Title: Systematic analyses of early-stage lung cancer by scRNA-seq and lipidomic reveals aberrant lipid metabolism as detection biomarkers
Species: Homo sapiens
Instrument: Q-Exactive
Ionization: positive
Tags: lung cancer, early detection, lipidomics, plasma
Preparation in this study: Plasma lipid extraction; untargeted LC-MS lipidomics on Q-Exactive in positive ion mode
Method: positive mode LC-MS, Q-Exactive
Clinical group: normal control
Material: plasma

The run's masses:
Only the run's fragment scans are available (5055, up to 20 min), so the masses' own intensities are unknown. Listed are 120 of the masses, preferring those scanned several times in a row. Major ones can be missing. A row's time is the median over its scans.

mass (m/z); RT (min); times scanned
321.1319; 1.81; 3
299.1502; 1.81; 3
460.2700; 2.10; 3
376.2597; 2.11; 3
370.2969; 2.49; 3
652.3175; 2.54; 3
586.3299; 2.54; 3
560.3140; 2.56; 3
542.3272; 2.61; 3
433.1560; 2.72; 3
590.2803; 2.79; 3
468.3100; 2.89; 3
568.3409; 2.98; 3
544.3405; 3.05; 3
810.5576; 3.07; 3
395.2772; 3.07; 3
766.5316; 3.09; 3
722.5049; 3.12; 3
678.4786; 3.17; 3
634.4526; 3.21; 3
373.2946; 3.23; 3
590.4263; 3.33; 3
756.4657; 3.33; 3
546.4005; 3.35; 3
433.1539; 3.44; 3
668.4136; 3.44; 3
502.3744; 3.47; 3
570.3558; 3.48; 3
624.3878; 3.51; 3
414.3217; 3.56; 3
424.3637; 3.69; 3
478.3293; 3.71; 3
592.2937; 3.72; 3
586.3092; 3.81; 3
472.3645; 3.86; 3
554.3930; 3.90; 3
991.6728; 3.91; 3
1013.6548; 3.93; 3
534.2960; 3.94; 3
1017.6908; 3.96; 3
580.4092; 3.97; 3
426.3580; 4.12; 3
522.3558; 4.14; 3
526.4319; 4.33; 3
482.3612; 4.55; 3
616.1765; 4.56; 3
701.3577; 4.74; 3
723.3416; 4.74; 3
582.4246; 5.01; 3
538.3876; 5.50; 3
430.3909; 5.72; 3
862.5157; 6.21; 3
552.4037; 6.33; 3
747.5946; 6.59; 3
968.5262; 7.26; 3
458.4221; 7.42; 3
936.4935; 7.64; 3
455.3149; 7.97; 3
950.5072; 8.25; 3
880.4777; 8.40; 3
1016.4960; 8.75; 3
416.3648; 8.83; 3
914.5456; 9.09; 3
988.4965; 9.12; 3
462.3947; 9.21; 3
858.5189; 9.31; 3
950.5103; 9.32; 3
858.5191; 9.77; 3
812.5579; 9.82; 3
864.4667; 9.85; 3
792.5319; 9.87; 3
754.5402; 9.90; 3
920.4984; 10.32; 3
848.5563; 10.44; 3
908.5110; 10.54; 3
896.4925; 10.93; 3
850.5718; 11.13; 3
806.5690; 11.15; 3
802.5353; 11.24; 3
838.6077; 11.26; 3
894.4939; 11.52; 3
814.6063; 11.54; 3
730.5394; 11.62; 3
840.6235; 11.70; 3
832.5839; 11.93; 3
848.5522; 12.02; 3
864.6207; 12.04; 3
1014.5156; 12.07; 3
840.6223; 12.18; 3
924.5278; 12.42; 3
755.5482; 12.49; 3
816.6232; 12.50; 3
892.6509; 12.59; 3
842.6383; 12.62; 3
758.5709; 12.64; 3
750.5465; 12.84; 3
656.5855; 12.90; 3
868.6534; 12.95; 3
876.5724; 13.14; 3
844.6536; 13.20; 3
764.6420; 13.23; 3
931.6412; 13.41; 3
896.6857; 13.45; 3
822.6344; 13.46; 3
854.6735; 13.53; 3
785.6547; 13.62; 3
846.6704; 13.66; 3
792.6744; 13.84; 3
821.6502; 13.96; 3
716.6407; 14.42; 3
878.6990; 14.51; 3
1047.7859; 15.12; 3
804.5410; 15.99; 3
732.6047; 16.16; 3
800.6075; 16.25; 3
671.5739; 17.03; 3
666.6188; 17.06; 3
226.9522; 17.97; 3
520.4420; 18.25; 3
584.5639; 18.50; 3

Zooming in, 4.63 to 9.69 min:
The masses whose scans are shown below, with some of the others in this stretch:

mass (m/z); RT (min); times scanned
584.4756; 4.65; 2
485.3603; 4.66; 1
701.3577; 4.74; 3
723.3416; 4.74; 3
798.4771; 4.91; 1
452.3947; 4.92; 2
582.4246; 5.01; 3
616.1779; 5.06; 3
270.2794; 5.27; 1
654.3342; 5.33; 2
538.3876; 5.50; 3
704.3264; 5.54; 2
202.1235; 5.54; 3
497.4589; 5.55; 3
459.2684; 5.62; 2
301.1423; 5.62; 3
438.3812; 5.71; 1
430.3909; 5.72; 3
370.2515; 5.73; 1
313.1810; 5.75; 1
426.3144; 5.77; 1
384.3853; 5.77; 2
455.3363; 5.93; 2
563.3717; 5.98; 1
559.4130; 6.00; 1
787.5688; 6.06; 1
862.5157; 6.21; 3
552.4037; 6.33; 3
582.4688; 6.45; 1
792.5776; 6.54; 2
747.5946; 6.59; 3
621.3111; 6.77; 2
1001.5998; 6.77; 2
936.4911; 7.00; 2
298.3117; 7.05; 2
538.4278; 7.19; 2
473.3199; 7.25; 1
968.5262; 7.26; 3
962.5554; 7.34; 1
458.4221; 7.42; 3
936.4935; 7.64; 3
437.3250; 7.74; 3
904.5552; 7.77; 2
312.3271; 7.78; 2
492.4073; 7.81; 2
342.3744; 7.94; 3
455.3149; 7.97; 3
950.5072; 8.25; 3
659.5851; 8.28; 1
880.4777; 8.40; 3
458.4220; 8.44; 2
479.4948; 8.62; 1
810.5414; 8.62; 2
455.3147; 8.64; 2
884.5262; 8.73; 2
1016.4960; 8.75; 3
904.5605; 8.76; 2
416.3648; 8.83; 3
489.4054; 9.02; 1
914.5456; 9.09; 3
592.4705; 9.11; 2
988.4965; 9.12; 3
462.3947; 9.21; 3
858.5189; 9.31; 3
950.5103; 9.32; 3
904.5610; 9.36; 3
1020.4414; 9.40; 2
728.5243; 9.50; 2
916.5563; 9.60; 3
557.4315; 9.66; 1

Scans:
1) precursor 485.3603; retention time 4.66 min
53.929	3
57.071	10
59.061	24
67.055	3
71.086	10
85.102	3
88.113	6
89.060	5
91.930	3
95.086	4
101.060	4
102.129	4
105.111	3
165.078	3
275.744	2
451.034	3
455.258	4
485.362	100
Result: Tentative composition C26H49N2O6+. Another ion of the same compound would help confirm this.
Peak formulas, by exact mass:
57.071 C4H9+
59.061 C2H7N2+
67.055 C5H7+
71.086 C5H11+
85.102 C6H13+
88.113 C5H14N+
95.086 C7H11+
101.060 C5H9O2+
102.129 C6H16N+
165.078 C6H13O5+
485.362 C26H49N2O6+ precursor

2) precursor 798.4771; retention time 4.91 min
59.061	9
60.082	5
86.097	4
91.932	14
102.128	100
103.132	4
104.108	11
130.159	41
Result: Low-mass fragments fit 130.159 C8H20N+, 104.108 C5H14NO+, 102.128 C6H16N+, 59.061 C2H7N2+. No formula scored well. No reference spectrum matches.

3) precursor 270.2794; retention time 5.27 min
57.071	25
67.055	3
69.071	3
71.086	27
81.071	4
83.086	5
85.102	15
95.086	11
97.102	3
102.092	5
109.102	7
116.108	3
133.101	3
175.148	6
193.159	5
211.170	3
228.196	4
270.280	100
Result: C17H36NO+; most likely C17H35NO as [M+H]+. No structure assigned.
Peak formulas, by exact mass:
57.071 C4H9+
67.055 C5H7+
69.071 C5H9+
71.086 C5H11+
81.071 C6H9+
83.086 C6H11+
85.102 C6H13+
95.086 C7H11+
97.102 C7H13+
102.092 C5H12NO+
109.102 C8H13+
116.108 C6H14NO+
270.280 C17H36NO+ precursor

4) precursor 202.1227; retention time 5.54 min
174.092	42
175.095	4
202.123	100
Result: [M+H]+ of C13H15NO; best candidate, uncertain: 6-ethoxy-2,4-dimethylquinoline, CCOc1ccc2nc(C)cc(C)c2c1.
Peak formulas, by exact mass:
174.092 C11H12NO+ (loss of C2H4)
202.123 C13H16NO+ precursor
Possible structures for C13H15NO [M+H]+ (probability):
6-ethoxy-2,4-dimethylquinoline, CCOc1ccc2nc(C)cc(C)c2c1 0.66
none of these 0.34

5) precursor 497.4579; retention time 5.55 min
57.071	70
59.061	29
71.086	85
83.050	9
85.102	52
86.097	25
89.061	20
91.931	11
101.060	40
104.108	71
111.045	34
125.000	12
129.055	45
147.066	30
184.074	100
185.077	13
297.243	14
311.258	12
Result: Low-mass fragments fit 104.108 C5H14NO+, 89.061 C4H9O2+, 86.097 C5H12N+, 85.102 C6H13+, 71.086 C5H11+, 59.061 C2H7N2+, 57.071 C4H9+. No formula scored well. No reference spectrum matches.

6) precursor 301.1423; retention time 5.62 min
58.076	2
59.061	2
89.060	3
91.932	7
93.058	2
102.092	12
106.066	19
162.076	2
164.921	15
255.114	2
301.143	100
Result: Low-mass fragments fit 106.066 C7H8N+, 89.060 C4H9O2+, 59.061 C2H7N2+. No formula scored well. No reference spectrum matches.

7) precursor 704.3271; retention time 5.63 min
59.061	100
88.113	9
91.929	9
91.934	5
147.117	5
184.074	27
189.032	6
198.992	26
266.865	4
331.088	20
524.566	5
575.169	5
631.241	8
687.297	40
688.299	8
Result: Low-mass fragments fit 88.113 C5H14N+, 59.061 C2H7N2+. No formula scored well. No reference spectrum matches.

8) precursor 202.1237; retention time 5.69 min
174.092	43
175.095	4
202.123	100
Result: [M+H]+ of C13H15NO; best candidate, uncertain: 6-ethoxy-2,4-dimethylquinoline, CCOc1ccc2nc(C)cc(C)c2c1.
Peak formulas, by exact mass:
174.092 C11H12NO+ (loss of C2H4)
202.123 C13H16NO+ precursor
Possible structures for C13H15NO [M+H]+ (probability):
6-ethoxy-2,4-dimethylquinoline, CCOc1ccc2nc(C)cc(C)c2c1 0.66
none of these 0.34

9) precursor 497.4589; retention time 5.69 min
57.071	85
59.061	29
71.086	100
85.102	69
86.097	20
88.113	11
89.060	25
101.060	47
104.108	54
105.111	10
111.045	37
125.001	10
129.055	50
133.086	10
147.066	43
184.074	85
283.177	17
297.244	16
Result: Low-mass fragments fit 104.108 C5H14NO+, 89.060 C4H9O2+, 88.113 C5H14N+, 86.097 C5H12N+, 85.102 C6H13+, 71.086 C5H11+, 59.061 C2H7N2+, 57.071 C4H9+. No formula scored well. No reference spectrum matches.

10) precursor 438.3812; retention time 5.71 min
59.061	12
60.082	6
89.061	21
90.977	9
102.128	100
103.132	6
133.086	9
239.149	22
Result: Tentative composition C23H52NO6+. Likely class: Organooxygen compounds.
Peak formulas, by exact mass:
239.149 C10H23O6+

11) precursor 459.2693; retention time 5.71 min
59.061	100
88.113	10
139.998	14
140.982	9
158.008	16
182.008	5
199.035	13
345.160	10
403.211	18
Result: Precursor loses C4H8 to 403.211. Low-mass fragments fit 88.113 C5H14N+, 59.061 C2H7N2+. Candidate ion formulas, none certain: C22H39N2O8+ 0.10. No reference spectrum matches.

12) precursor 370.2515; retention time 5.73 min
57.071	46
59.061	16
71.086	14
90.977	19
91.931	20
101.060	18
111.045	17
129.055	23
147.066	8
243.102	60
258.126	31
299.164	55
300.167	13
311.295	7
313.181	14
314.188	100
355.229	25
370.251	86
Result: Precursor loses C4H8 to 314.188. Low-mass fragments fit 71.086 C5H11+, 59.061 C2H7N2+, 57.071 C4H9+. No formula scored well. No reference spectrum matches.

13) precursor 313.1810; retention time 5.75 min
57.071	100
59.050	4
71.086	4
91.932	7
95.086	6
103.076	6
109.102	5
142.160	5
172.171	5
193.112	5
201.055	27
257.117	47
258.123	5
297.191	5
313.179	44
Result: The ion is C20H25O3+.
Peak formulas, by exact mass:
57.071 C4H9+
59.050 C3H7O+
71.086 C5H11+
95.086 C7H11+
103.076 C5H11O2+
109.102 C8H13+
201.055 C12H9O3+
257.117 C16H17O3+ (loss of C4H8)
313.179 C20H25O3+ precursor
Possible structures for C20H24O3 [M+H]+ (probability):
CC(C)(C)c1cc(C=C2C(=O)C=CC2=O)cc(C(C)(C)C)c1O 0.42
CC(C)(C)c1cc(C2=CC(=O)C=CC2=O)cc(C(C)(C)C)c1O 0.13
none of these 0.45

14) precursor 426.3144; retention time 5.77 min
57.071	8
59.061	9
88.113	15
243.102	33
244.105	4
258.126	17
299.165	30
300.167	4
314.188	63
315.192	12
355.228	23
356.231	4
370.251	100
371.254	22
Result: Precursor loses C4H8 to 370.251. Low-mass fragments fit 88.113 C5H14N+, 59.061 C2H7N2+, 57.071 C4H9+. Candidate ion formulas, none certain: C24H45NO3P+ 0.08. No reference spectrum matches.

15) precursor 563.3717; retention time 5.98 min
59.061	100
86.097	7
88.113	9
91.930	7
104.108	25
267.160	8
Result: Low-mass fragments fit 104.108 C5H14NO+, 88.113 C5H14N+, 86.097 C5H12N+, 59.061 C2H7N2+. No formula scored well. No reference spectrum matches.

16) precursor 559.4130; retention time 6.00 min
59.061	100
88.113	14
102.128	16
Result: Low-mass fragments fit 102.128 C6H16N+, 88.113 C5H14N+, 59.061 C2H7N2+. No formula scored well. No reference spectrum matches.

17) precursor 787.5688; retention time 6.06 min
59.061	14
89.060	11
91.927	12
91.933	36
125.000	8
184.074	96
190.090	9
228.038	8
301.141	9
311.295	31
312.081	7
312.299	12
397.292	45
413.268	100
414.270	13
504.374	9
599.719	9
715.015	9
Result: Low-mass fragments fit 89.060 C4H9O2+, 59.061 C2H7N2+. No formula scored well. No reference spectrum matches.

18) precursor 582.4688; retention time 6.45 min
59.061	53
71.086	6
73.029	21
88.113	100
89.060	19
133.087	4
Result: Low-mass fragments fit 89.060 C4H9O2+, 88.113 C5H14N+, 73.029 C3H5O2+, 71.086 C5H11+, 59.061 C2H7N2+. No formula scored well. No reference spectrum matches.

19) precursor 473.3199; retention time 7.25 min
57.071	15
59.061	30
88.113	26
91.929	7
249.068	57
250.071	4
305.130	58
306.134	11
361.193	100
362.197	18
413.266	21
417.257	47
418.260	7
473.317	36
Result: C29H46O3P+; most likely C29H45O3P as [M+H]+. No structure assigned.
Peak formulas, by exact mass:
57.071 C4H9+
249.068 C13H14O3P+
305.130 C17H22O3P+
361.193 C21H30O3P+
417.257 C25H38O3P+ (loss of C4H8)
473.317 C29H46O3P+ precursor
Possible structures for C29H45O3P [M+H]+ (probability):
CC(C)(C)c1ccc(OP(C)(=O)Oc2ccc(C(C)(C)C)cc2C(C)(C)C)c(C(C)(C)C)c1 0.25
bis(2,4-ditert-butylphenyl) methyl phosphite, COP(Oc1ccc(C(C)(C)C)cc1C(C)(C)C)Oc1ccc(C(C)(C)C)cc1C(C)(C)C 0.14
Cc1cc(C(C)(C)C)c(OP(O)Oc2ccc(C(C)(C)C)cc2C(C)(C)C)c(C(C)(C)C)c1 0.11
none of these 0.50

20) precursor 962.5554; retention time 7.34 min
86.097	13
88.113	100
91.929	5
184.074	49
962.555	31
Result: Tentative composition C50H86KNO12P+.
Peak formulas, by exact mass:
86.097 C5H12N+
88.113 C5H14N+
962.555 C50H86KNO12P+ precursor

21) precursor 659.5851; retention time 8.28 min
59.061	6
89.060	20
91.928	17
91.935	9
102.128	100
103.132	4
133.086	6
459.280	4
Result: Low-mass fragments fit 102.128 C6H16N+, 89.060 C4H9O2+, 59.061 C2H7N2+. No formula scored well. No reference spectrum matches.

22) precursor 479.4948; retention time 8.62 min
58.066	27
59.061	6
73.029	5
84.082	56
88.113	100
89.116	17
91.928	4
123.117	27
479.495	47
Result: Tentative composition C31H63N2O+.
Peak formulas, by exact mass:
58.066 C3H8N+
59.061 C2H7N2+
84.082 C5H10N+
88.113 C5H14N+
123.117 C9H15+
479.495 C31H63N2O+ precursor

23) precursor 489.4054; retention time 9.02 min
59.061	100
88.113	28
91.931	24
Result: Candidate ion formulas, none certain: C30H53N2O3+ 0.62. If right, neutral C30H52N2O3, [M+H]+. Assuming C30H53N2O3+: assigned ions: 88.113 C5H14N+, 59.061 C2H7N2+. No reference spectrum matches.

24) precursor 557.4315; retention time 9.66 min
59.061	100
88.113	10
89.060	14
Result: Low-mass fragments fit 89.060 C4H9O2+, 88.113 C5H14N+, 59.061 C2H7N2+. Candidate ion formulas, none certain: C34H57N2O4+ 0.28. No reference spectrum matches.

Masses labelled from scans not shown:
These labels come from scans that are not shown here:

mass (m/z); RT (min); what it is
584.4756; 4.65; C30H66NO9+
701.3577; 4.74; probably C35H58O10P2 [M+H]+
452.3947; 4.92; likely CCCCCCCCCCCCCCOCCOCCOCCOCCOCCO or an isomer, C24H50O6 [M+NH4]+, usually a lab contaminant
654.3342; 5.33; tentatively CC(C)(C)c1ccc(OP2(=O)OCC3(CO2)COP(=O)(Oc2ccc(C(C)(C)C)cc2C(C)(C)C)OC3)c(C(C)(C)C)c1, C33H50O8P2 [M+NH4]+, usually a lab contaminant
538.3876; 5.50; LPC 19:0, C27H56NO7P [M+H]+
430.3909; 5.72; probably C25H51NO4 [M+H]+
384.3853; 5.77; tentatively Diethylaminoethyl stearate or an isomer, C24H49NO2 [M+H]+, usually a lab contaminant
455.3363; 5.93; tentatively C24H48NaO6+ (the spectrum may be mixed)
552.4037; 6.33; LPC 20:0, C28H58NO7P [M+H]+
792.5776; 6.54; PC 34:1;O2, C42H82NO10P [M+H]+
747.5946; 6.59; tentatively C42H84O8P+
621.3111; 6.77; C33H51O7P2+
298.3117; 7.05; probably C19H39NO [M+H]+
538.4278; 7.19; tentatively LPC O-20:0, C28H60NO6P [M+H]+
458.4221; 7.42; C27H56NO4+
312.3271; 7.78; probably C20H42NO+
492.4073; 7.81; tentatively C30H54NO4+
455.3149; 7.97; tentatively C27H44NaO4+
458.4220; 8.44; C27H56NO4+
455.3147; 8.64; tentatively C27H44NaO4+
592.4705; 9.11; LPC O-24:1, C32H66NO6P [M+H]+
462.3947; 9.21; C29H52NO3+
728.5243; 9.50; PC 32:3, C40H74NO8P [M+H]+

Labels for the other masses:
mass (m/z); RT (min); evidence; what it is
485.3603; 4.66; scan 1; tentatively C26H49N2O6+
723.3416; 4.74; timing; probably [M+Na]+ of the molecule that gives 701.3577 (C35H58O10P2)
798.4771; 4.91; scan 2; no label
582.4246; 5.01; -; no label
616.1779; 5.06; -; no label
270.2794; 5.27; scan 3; probably C17H35NO [M+H]+
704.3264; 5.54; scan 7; no label
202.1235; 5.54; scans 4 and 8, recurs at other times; tentatively 6-ethoxy-2,4-dimethylquinoline, C13H15NO [M+H]+ (perhaps background, or a peak's tail)
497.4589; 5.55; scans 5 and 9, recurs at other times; no label (perhaps background, or a peak's tail)
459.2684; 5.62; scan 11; no label
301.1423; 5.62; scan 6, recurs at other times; no label (perhaps background, or a peak's tail)
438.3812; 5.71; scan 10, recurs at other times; tentatively C23H52NO6+ (perhaps background, or a peak's tail)
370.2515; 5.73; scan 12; no label
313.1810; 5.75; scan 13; C20H25O3+
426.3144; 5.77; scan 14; no label
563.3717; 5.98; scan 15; no label
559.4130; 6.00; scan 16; no label
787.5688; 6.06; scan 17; no label
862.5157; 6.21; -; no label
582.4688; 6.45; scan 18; no label
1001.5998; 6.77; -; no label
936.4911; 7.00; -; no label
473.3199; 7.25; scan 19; probably C29H45O3P [M+H]+
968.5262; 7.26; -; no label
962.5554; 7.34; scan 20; tentatively C50H86KNO12P+
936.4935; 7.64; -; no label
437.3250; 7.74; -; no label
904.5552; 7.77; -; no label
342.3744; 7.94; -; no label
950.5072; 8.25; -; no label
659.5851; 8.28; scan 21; no label
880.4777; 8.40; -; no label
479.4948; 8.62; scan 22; tentatively C31H63N2O+
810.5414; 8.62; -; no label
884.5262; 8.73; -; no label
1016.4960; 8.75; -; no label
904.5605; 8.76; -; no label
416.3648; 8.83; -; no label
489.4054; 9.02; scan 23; no label
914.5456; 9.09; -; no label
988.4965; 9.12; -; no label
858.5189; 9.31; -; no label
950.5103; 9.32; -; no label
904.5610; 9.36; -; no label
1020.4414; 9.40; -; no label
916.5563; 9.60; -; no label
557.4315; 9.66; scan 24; no label

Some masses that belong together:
- At 4.74 min, 2 masses probably come from one molecule, C35H58O10P2: 701.3577 [M+H]+ and 723.3416 [M+Na]+.